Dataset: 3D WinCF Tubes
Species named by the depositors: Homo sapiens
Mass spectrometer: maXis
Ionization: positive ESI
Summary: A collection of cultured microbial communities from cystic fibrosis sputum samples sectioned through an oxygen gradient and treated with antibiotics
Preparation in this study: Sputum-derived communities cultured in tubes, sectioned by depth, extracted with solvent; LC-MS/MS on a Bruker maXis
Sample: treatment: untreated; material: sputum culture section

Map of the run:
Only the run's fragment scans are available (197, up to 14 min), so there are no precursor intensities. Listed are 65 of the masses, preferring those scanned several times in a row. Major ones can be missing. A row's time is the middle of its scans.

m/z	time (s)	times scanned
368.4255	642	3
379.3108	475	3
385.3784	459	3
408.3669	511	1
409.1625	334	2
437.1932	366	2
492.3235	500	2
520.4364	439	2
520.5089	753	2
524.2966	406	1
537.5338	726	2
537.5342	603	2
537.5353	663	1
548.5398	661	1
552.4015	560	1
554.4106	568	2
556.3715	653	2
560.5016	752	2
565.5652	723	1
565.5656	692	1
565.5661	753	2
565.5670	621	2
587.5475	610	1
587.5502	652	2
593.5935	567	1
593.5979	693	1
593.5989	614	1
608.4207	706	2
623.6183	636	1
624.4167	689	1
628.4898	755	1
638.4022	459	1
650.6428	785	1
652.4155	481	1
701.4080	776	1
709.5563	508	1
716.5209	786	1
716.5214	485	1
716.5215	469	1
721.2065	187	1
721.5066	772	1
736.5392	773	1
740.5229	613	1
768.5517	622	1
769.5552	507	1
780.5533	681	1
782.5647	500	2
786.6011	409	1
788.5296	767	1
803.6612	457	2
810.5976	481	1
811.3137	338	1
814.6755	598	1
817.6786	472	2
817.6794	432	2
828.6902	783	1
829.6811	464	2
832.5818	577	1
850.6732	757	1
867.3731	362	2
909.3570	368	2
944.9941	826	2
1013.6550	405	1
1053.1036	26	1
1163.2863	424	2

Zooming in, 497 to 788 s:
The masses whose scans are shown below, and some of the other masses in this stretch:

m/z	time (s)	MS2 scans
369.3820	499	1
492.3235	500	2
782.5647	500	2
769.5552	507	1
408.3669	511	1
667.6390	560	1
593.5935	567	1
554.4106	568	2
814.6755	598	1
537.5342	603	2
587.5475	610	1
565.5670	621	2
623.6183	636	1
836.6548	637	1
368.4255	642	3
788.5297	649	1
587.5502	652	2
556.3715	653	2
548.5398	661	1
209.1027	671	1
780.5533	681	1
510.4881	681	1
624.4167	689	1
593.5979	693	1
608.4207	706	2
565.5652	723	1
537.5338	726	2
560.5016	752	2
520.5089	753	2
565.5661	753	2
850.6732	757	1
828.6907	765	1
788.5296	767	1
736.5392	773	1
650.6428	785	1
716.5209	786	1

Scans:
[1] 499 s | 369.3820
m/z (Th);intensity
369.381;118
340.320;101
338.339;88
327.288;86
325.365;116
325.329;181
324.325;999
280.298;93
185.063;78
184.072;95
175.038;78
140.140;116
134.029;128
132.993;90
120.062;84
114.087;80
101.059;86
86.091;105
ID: Ion formula probably C23H49N2O+.
Structure candidates for C23H48N2O [M+H]+, most likely first: 39% Stearamidopropyl dimethylamine, CCCCCCCCCCCCCCCCCC(=O)NCCCN(C)C | 4% N-[3-(dimethylamino)propyl]-16-methylheptadecanamide, CC(C)CCCCCCCCCCCCCCC(=O)NCCCN(C)C | 57% not listed
Fragment ions: 369.381 C23H49N2O+ precursor | 338.339 C22H44NO+ (loss of CH5N) | 324.325 C21H42NO+ (loss of C2H7N) | 280.298 C19H38N+ (loss of C4H11NO)

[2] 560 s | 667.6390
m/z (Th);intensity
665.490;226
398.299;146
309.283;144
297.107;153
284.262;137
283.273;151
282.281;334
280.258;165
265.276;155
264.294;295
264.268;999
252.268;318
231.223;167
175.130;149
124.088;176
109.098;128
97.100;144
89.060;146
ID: Ion formula probably C42H84NO4+. What was isolated is the M+1 isotope of that ion.

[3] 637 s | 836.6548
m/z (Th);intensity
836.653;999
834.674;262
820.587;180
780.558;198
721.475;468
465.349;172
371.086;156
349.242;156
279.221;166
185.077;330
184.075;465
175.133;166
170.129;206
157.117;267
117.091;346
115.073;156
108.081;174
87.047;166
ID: Level 4: C49H91NO7P+.
Fragment ions: 836.653 C49H91NO7P+ precursor | 465.349 C28H50O3P+ | 175.133 C9H19O3+ | 117.091 C6H13O2+ | 108.081 C7H10N+

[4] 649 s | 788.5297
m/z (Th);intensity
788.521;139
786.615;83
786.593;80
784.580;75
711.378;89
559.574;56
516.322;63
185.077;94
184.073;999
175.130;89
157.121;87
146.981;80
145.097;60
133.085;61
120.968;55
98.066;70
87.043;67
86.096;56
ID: Fragments with one fitting formula: 87.043 C4H7O2+, 86.096 C5H12N+. Formula: undetermined. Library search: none.

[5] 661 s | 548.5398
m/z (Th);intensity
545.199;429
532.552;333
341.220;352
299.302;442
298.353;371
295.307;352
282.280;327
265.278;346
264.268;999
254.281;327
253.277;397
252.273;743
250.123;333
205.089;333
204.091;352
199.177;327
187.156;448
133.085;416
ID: The fragments point to ceramide: Cer 18:1;O2/18:0, C36H71NO3, [M+H-H2O]+. Double-bond positions are not determined.
Fragment ions: 282.280 C18H36NO+ | 264.268 C18H34N+

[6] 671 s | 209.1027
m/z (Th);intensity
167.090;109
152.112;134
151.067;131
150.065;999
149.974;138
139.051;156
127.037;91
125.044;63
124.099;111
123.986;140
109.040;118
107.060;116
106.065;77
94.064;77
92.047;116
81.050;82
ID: Tentative formulas, best first: C9H13N4O2+ 0.69. Assuming C9H13N4O2+: assigned ions: 150.065 C7H8N3O+, 139.051 C6H7N2O2+, 109.040 C5H5N2O+, 107.060 C6H7N2+, 106.065 C7H8N+, 94.064 C6H8N+. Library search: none.

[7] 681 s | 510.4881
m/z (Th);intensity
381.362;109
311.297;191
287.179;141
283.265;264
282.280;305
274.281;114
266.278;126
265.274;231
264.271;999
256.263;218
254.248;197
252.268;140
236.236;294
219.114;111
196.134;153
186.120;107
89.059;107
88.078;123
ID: The fragments point to ceramide: Cer 18:1;O2/14:0, C32H63NO3, [M+H]+. Double-bond positions are not determined.
Fragment ions: 282.280 C18H36NO+ | 256.263 C16H34NO+ | 254.248 C16H32NO+ | 252.268 C17H34N+ | 236.236 C16H30N+ | 196.134 C11H18NO2+

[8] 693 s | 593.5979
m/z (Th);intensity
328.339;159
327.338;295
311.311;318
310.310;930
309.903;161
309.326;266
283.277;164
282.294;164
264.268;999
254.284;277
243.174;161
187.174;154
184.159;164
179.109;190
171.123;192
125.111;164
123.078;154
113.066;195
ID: Ion formula probably C38H77N2O2+.

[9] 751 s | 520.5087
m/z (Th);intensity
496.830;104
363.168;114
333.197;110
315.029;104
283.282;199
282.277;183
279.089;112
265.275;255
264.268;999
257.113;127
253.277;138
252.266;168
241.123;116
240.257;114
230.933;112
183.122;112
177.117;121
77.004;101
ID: The fragments point to ceramide: Cer 18:1;O2/16:0, C34H67NO3, [M+H-H2O]+.
Fragment ions: 282.277 C18H36NO+ | 264.268 C18H34N+ | 252.266 C17H34N+

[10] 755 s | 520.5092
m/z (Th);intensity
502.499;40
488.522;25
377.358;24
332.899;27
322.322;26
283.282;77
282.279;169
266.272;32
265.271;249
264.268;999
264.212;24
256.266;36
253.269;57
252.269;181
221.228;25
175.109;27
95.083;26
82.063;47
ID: [M+H-H2O]+ of Cer 18:1;O2/16:0, C34H67NO3 (rule-based lipid annotation).
Fragment ions: 502.499 C34H64NO+ (loss of H2O) | 282.279 C18H36NO+ | 264.268 C18H34N+ | 252.269 C17H34N+

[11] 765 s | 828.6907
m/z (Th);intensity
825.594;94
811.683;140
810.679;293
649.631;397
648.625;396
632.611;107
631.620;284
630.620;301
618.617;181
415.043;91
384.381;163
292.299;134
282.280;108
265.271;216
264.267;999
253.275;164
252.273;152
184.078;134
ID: C48H94NO9+; most likely C48H93NO9 as [M+H]+. No structure assigned.
Structure candidates for C48H93NO9 [M+H]+, most likely first: 7% CCCCCCCCCCCCCC=CC(O)C(COC1OC(CO)C(O)C(O)C1O)NC(=O)OCCCCCCCCCCCCCCCCCCCCCCC | 93% not listed
Fragment ions: 810.679 C48H92NO8+ (loss of H2O) | 649.631 C46H81O+ | 648.625 C42H82NO3+ | 632.611 C45H78N+ | 631.620 C46H79+ | 630.620 C42H80NO2+ | 618.617 C41H80NO2+ | 384.381 C24H50NO2+ | 292.299 C20H38N+ | 282.280 C18H36NO+ | 264.267 C18H34N+

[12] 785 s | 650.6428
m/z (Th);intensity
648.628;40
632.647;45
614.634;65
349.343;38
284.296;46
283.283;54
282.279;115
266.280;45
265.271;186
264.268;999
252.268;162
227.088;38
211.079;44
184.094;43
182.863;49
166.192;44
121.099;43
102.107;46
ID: Fragments are those of a ceramide. Mass fits Cer 18:1;O2/24:0, C42H83NO3, as [M+H]+. Double-bond positions are not determined.
Fragment ions: 284.296 C18H38NO+ | 282.279 C18H36NO+ | 264.268 C18H34N+ | 252.268 C17H34N+

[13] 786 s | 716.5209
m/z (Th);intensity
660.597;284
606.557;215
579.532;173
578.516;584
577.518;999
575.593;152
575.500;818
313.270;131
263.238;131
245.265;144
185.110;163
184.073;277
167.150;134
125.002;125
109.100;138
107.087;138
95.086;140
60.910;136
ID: The ion is C39H75NO8P+.
Fragment ions: 579.532 C37H71O4+ | 578.516 C36H68NO4+ | 577.518 C37H69O4+ | 575.500 C37H67O4+ | 313.270 C19H37O3+ | 263.238 C18H31O+ | 109.100 C8H13+ | 95.086 C7H11+

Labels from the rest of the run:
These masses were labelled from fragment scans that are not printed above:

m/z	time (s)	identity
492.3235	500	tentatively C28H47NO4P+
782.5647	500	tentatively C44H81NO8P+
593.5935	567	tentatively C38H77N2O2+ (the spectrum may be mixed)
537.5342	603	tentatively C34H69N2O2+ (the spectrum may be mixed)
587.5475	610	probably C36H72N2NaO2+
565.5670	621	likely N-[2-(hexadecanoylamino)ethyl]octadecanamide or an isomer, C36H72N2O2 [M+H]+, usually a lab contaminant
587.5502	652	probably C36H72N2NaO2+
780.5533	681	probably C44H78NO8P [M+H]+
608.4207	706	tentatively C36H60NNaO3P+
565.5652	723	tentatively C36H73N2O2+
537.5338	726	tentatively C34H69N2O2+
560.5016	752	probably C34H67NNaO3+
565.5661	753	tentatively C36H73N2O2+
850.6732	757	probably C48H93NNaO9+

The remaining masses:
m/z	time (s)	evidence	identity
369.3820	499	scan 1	tentatively C23H49N2O+
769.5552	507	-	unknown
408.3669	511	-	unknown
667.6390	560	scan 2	perhaps an isotope peak of C42H84NO4+
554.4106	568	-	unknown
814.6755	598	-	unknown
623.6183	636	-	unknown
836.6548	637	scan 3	C49H91NO7P+
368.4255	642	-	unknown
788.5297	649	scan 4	unknown
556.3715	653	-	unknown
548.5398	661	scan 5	Cer 18:1;O2/18:0, C36H71NO3 [M+H-H2O]+
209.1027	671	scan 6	unknown
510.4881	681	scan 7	Cer 18:1;O2/14:0, C32H63NO3 [M+H]+
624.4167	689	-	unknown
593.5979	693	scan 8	tentatively C38H77N2O2+
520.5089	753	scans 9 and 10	Cer 18:1;O2/16:0, C34H67NO3 [M+H-H2O]+
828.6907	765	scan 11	probably C48H93NO9 [M+H]+
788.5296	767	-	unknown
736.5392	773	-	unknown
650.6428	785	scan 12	Cer 18:1;O2/24:0, C42H83NO3 [M+H]+
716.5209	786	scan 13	C39H75NO8P+